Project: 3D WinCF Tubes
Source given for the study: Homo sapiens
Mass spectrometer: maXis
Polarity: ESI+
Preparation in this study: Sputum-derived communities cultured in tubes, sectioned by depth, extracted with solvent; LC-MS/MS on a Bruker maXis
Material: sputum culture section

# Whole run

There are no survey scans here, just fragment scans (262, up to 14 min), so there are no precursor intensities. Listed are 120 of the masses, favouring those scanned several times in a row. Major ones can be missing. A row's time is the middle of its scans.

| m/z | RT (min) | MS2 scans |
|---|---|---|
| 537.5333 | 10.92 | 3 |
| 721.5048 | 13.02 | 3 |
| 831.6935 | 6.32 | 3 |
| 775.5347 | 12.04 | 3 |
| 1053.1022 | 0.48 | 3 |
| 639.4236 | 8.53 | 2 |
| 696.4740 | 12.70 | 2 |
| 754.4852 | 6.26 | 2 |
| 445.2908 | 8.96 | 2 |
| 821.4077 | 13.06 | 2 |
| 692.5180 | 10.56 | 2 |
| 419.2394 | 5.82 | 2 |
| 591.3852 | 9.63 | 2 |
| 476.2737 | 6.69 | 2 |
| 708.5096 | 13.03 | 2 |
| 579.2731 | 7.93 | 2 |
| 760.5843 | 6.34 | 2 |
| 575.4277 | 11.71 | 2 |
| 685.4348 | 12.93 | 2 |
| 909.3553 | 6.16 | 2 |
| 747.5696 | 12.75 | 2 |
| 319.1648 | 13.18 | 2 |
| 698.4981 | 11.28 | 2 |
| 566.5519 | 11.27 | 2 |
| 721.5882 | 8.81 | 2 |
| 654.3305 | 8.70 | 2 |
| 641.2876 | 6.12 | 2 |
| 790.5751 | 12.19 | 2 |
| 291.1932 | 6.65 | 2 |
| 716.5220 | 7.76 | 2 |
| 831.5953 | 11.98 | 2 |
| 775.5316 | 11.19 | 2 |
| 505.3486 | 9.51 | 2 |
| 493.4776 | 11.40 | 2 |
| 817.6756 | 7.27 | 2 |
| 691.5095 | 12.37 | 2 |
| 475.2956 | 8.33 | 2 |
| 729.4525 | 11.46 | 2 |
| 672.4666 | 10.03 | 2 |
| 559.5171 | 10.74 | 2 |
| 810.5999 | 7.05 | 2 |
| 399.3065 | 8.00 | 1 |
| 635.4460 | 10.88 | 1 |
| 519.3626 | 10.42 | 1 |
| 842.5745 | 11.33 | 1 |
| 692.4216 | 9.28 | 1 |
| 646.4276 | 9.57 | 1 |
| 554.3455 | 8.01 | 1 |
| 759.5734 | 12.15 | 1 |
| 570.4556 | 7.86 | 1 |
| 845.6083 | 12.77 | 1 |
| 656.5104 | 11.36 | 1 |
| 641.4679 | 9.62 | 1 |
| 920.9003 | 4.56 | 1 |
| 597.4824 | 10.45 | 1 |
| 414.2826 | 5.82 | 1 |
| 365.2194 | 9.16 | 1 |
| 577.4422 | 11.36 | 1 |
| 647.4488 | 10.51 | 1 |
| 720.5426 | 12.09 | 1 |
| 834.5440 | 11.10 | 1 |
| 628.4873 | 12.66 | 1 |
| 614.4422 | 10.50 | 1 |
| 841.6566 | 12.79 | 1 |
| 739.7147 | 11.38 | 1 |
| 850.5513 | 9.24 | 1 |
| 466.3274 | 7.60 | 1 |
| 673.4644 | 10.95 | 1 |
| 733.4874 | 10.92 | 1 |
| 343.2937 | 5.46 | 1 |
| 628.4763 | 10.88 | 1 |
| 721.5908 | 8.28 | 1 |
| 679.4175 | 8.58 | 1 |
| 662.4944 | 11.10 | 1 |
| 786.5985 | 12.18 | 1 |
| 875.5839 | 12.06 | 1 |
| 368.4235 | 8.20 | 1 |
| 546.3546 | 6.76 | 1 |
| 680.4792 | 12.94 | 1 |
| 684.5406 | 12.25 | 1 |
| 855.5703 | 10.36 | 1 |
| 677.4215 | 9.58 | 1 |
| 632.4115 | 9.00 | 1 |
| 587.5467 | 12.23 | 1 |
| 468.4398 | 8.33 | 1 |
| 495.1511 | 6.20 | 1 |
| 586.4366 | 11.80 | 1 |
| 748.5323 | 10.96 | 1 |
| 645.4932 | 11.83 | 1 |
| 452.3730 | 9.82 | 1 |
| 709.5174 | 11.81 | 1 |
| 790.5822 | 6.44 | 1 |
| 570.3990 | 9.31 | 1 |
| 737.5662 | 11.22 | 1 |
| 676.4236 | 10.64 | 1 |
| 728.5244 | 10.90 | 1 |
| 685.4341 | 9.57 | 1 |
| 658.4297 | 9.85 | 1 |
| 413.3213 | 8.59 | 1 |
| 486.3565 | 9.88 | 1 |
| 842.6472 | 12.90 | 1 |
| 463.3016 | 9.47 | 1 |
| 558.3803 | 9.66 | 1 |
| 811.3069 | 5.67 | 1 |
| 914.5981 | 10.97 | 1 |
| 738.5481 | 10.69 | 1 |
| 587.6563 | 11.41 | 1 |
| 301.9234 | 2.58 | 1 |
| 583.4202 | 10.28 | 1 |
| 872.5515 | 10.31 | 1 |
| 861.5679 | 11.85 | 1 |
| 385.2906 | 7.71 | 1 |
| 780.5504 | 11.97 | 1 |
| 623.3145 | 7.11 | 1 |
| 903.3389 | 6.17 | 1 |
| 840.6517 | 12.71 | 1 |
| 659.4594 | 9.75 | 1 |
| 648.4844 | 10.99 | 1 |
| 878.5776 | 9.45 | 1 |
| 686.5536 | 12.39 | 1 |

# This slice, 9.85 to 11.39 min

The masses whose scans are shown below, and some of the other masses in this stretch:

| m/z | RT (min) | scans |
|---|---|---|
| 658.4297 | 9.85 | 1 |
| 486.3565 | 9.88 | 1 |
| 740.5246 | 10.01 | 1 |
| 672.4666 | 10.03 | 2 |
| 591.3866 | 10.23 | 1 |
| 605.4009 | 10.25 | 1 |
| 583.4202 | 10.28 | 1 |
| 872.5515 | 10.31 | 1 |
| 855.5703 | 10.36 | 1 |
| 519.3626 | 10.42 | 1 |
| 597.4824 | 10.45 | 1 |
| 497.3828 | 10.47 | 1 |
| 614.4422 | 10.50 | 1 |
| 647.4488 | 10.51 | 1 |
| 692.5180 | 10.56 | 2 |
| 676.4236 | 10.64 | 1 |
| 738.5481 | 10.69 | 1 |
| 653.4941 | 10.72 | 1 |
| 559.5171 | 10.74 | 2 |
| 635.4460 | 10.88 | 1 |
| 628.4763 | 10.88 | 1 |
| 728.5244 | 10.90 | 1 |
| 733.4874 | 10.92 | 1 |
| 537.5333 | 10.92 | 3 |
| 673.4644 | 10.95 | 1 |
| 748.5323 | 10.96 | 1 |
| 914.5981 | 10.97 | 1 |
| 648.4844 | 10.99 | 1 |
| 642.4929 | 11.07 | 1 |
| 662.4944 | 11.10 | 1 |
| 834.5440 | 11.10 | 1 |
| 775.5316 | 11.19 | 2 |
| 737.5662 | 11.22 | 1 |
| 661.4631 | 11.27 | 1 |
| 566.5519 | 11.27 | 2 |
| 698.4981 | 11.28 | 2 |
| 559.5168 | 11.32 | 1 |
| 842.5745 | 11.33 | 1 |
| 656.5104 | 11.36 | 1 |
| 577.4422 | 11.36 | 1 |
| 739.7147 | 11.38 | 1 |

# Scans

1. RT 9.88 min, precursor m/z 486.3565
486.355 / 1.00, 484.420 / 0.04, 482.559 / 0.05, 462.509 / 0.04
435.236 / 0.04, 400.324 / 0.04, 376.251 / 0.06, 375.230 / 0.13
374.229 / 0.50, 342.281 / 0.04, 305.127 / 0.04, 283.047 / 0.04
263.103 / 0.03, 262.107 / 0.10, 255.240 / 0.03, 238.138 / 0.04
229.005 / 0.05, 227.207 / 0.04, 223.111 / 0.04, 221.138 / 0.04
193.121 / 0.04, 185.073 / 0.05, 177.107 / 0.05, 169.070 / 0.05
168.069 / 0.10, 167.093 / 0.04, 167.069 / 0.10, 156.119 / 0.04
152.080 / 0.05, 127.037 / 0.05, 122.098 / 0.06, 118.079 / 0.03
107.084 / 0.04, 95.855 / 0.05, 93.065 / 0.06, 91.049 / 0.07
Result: Ion formula probably C28H49NNaO4+. This ion alone may not settle the call.

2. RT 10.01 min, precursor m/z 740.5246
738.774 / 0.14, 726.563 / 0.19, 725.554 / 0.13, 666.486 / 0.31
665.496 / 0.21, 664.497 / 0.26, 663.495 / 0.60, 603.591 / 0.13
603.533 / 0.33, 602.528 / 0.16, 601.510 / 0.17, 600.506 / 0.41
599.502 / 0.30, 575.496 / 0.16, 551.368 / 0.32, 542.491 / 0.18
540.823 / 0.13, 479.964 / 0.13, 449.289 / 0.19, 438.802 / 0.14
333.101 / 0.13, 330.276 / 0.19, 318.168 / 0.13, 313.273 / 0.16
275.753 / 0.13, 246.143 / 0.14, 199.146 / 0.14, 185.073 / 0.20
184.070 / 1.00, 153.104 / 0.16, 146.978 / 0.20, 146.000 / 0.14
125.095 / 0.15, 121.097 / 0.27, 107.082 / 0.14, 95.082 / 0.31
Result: Ion formula probably C41H75NO8P+.

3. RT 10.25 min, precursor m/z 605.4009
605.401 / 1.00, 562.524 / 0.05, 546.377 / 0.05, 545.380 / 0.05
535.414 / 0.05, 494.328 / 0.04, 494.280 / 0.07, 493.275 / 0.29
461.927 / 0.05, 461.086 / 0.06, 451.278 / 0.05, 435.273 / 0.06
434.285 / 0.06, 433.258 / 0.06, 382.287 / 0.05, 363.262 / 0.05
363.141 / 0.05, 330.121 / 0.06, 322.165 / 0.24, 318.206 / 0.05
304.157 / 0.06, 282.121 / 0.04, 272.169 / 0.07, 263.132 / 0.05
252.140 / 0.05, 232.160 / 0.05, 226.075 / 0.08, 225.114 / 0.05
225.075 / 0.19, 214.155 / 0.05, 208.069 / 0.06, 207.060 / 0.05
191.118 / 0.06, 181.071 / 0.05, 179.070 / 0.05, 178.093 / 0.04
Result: Ion formula probably C33H58NaO8+. A better scan would help confirm this.

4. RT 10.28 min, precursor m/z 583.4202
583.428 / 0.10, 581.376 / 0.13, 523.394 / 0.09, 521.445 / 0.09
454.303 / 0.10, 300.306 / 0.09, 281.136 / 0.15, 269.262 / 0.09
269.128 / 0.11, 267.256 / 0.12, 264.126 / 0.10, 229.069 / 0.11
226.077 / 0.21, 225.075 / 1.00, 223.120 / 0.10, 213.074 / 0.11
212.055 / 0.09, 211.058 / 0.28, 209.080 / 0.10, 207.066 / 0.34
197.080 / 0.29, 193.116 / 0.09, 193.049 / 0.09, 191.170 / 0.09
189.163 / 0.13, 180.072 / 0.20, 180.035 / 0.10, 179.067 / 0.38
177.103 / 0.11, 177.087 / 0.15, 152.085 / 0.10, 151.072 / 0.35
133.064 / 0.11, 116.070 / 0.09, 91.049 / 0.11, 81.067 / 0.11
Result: Ion formula probably C33H59O8+. This ion alone may not settle the call. Estimated probability 0.64.
Assigned peaks:
- 133.064: C9H9O+
- 189.163: C14H21+
- 193.049: C10H9O4+
- 197.080: C10H13O4+
- 207.066: C11H11O4+
- 209.080: C11H13O4+
- 211.058: C10H11O5+
- 213.074: C10H13O5+
- 225.075: C11H13O5+
- 229.069: C10H13O6+
- 281.136: C15H21O5+
- 523.394: C31H55O6+ loss of C2H4O2

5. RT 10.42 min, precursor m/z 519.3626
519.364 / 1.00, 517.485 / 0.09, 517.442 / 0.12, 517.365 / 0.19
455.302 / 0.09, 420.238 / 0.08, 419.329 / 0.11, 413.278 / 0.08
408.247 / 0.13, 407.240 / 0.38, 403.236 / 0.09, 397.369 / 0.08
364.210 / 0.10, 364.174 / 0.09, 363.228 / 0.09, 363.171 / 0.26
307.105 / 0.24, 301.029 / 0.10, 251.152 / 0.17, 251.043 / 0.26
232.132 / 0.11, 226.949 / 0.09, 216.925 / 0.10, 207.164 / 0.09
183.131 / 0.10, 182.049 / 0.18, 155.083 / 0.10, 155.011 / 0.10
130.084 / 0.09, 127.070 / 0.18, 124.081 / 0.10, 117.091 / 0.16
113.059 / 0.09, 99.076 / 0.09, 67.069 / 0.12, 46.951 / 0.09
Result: Ion formula probably C29H52NaO6+. A better scan would help confirm this. Much of the strong signal is not assigned to this ion.

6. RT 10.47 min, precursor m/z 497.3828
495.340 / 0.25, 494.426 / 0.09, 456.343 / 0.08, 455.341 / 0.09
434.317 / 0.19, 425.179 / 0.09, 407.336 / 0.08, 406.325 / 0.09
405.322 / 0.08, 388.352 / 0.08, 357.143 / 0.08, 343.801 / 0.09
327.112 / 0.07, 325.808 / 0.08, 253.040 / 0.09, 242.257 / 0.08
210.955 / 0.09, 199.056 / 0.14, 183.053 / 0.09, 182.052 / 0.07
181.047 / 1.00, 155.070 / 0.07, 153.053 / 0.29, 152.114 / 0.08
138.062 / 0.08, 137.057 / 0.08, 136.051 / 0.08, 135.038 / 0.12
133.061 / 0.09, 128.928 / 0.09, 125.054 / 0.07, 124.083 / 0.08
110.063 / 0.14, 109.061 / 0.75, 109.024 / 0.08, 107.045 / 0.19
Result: Ion formula probably C29H53O6+. This ion alone may not settle the call. Much of the strong signal is not assigned to this ion.

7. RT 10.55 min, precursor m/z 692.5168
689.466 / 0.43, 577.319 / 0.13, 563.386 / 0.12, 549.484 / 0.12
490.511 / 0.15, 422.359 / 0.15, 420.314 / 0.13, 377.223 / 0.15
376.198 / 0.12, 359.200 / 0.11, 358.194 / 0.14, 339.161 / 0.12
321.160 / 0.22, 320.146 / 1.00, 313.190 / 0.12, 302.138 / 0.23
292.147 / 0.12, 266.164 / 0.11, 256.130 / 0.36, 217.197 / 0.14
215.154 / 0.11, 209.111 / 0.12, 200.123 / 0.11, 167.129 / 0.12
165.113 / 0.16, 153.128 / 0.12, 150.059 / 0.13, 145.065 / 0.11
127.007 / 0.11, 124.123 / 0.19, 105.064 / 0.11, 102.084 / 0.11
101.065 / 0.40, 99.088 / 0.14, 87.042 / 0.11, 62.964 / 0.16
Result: Ion formula probably C37H75NO8P+. A better scan would help confirm this. Estimated probability 0.73.
Assigned peaks:
- 145.065: C10H9O+
- 153.128: C10H17O+
- 165.113: C7H17O4+
- 256.130: C9H23NO5P+
- 313.190: C17H30O3P+
- 422.359: C26H48NO3+
- 549.484: C35H65O4+

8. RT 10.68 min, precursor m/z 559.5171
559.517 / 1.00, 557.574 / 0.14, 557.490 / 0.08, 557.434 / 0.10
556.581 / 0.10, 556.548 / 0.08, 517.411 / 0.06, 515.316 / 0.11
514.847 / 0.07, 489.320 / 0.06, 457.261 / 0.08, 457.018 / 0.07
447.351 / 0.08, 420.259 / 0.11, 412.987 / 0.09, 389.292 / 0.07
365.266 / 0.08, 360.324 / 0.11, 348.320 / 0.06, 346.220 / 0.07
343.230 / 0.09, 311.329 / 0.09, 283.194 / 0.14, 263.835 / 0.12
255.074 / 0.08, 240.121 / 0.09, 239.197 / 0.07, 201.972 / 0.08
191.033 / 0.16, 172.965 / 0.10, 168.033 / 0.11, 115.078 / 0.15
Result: Ion formula probably C34H68N2NaO2+. This ion alone may not settle the call.

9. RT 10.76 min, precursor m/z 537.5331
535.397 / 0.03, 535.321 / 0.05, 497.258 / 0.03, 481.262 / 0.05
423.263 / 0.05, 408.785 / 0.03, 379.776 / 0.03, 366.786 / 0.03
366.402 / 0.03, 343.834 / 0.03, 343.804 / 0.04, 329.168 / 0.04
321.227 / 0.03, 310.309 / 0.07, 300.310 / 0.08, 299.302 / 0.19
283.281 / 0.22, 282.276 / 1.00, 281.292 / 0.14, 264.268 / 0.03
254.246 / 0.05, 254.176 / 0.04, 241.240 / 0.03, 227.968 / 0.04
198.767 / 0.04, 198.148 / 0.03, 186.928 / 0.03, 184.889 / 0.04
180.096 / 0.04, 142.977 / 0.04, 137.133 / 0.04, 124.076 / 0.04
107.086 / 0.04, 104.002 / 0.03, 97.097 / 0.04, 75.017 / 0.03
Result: [M+H]+ of C34H68N2O2; a weak lead is N-[2-(hexadecanoylamino)ethyl]hexadecanamide, CCCCCCCCCCCCCCCC(=O)NCCNC(=O)CCCCCCCCCCCCCCC or something close to it. Estimated probability 0.63. Likely class: Fatty Acyls.
Assigned peaks:
- 254.246: C16H32NO+
- 281.292: C18H37N2+
- 282.276: C18H36NO+
- 299.302: C18H39N2O+
- 310.309: C20H40NO+

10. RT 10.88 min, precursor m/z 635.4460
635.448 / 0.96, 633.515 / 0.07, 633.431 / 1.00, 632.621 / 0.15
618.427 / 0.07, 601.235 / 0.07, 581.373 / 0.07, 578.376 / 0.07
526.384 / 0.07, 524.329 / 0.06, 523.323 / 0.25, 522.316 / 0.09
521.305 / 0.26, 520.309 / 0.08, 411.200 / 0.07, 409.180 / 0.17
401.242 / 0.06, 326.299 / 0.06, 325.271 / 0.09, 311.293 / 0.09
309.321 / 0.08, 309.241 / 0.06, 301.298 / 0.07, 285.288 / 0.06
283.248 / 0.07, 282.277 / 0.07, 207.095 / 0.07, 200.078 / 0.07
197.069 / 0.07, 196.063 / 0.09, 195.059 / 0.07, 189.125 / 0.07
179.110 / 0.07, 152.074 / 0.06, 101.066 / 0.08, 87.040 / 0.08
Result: Ion formula probably C35H64NaO8+. This ion alone may not settle the call.

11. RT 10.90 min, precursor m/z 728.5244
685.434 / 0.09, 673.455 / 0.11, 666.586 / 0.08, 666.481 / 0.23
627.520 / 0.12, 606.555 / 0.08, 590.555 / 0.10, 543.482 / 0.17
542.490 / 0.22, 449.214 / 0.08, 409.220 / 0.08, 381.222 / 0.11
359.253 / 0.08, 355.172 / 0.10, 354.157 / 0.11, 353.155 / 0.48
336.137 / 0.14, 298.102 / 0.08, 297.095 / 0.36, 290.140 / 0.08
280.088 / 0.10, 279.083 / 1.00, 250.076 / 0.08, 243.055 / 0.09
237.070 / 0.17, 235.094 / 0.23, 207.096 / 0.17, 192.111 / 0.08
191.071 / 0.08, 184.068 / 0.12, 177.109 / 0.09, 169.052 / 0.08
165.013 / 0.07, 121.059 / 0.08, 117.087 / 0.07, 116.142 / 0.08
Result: Ion formula probably C40H75NO8P+.

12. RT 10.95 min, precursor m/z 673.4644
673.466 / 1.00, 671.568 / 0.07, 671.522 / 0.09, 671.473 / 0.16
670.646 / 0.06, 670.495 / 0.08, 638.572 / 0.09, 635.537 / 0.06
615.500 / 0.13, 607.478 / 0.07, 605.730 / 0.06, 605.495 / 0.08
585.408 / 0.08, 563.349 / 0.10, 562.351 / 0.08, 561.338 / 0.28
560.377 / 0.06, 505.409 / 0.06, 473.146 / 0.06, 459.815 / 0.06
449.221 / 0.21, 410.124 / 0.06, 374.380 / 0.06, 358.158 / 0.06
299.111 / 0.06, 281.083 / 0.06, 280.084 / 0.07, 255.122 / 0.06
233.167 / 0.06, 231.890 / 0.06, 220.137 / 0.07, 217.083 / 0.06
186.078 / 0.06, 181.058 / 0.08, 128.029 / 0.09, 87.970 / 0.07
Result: Ion formula probably C40H65O8+. A better scan would help confirm this.

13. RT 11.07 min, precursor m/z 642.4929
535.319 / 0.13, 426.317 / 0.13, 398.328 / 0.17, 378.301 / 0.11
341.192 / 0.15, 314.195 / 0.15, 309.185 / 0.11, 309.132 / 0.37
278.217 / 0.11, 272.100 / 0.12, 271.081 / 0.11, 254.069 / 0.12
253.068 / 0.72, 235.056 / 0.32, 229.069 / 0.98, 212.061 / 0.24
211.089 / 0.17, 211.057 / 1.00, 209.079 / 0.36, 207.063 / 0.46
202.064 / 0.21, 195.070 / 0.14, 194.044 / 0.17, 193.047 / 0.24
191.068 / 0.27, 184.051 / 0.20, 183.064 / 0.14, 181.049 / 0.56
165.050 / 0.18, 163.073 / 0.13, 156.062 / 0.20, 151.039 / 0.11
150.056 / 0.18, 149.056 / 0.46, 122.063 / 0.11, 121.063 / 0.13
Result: Ion formula probably C36H68NO8+. A better scan would help confirm this.

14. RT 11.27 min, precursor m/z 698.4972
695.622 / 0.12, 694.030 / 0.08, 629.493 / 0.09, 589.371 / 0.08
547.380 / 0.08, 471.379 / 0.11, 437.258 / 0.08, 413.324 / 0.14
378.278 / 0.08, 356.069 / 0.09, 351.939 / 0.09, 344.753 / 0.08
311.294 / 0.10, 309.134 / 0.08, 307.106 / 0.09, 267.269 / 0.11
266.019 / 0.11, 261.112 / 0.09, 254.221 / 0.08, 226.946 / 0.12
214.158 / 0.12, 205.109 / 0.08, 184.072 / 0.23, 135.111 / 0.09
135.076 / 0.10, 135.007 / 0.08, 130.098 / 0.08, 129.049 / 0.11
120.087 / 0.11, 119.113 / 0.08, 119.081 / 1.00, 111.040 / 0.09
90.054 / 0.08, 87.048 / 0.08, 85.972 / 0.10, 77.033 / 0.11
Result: By mass alone: 135.111 C5H15N2O2+, 90.054 C3H8NO2+.

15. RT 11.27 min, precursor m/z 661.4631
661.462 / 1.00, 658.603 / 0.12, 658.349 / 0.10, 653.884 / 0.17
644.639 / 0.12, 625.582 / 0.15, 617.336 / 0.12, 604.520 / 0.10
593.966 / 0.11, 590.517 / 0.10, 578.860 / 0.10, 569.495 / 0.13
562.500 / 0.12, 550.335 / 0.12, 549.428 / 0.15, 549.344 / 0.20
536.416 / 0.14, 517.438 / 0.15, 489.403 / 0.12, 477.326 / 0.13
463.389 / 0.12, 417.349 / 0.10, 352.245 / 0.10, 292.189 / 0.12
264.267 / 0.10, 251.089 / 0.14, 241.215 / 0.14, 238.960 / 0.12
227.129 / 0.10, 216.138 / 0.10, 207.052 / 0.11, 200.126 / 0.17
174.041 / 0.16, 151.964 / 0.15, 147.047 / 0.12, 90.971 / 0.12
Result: Ion formula probably C37H66NaO8+. This ion alone may not settle the call.

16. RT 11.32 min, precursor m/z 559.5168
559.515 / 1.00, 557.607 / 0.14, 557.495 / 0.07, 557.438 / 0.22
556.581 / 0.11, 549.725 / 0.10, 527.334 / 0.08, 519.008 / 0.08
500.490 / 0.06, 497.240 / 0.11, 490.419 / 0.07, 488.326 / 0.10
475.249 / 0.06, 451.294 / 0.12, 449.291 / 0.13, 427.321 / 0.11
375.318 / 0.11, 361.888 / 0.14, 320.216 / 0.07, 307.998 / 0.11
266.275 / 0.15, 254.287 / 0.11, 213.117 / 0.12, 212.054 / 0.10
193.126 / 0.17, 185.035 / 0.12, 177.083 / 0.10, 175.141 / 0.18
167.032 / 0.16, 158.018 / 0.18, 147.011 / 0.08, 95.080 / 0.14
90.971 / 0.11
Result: The ion is C34H68N2NaO2+. This ion alone may not settle the call. Much of the strong signal is not assigned to this ion.

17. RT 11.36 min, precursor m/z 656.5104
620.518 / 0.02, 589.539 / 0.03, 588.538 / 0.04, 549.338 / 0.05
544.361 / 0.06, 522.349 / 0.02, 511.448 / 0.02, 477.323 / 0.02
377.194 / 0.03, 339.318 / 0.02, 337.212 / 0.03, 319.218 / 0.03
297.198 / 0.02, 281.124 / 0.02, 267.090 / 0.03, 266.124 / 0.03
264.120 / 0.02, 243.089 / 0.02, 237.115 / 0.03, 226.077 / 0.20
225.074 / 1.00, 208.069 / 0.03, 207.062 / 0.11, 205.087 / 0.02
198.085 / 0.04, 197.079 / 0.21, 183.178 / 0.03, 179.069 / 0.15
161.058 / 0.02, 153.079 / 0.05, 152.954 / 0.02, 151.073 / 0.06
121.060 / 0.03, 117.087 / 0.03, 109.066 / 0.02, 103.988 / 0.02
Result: Ion formula probably C37H70NO8+. This spectrum alone may not be enough to confirm it. Estimated probability 0.67.
Assigned peaks:
- 179.069: C10H11O3+
- 197.079: C10H13O4+
- 225.074: C11H13O5+

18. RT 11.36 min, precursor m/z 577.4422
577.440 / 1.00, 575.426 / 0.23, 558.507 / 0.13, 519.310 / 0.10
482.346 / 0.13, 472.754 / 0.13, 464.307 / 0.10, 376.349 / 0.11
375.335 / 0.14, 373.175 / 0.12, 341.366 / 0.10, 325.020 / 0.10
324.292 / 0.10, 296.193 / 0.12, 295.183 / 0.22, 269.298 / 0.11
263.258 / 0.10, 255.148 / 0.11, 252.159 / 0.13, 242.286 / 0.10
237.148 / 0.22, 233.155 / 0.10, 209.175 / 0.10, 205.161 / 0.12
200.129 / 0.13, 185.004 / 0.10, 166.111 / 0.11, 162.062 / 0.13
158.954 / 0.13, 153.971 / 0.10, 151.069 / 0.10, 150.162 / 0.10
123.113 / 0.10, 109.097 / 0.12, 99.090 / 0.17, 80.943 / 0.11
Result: Ion formula probably C35H61O6+. A better scan would help confirm this. Much of the strong signal is not assigned to this ion.

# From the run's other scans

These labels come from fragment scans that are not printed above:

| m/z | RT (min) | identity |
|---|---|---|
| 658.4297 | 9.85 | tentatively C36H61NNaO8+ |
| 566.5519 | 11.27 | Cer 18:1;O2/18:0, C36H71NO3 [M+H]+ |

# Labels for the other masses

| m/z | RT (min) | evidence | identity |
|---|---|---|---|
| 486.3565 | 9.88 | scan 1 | tentatively C28H49NNaO4+ |
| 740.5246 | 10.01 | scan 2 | tentatively C41H75NO8P+ |
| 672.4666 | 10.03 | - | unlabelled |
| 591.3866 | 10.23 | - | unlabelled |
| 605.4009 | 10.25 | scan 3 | tentatively C33H58NaO8+ |
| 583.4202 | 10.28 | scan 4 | tentatively C33H59O8+ |
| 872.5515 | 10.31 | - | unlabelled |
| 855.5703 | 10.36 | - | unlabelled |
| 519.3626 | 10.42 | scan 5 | tentatively C29H52NaO6+ (the spectrum may be mixed) |
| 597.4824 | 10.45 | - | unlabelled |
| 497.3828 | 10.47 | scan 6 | tentatively C29H53O6+ (the spectrum may be mixed) |
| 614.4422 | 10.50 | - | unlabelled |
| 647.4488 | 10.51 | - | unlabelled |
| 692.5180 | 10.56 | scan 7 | tentatively C37H75NO8P+ |
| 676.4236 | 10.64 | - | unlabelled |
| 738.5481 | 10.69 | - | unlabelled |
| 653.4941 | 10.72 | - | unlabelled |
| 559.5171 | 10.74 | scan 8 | tentatively C34H68N2NaO2+ |
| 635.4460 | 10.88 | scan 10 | tentatively C35H64NaO8+ |
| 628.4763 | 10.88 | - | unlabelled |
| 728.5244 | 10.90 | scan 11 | tentatively C40H75NO8P+ |
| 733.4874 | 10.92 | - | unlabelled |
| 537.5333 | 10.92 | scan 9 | tentatively N-[2-(hexadecanoylamino)ethyl]hexadecanamide or an isomer, C34H68N2O2 [M+H]+, usually a lab contaminant |
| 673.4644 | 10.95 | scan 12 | tentatively C40H65O8+ |
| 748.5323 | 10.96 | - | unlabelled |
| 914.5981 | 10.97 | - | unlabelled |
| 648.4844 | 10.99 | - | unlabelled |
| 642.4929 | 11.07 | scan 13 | tentatively C36H68NO8+ |
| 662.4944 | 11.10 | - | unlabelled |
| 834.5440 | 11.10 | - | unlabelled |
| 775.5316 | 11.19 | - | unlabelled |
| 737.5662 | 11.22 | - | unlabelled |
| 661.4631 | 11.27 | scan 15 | tentatively C37H66NaO8+ |
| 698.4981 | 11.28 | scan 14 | unlabelled |
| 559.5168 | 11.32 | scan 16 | probably C34H68N2NaO2+ (the spectrum may be mixed) |
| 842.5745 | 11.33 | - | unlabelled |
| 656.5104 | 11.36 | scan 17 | tentatively C37H70NO8+ |
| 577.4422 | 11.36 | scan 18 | tentatively C35H61O6+ (the spectrum may be mixed) |
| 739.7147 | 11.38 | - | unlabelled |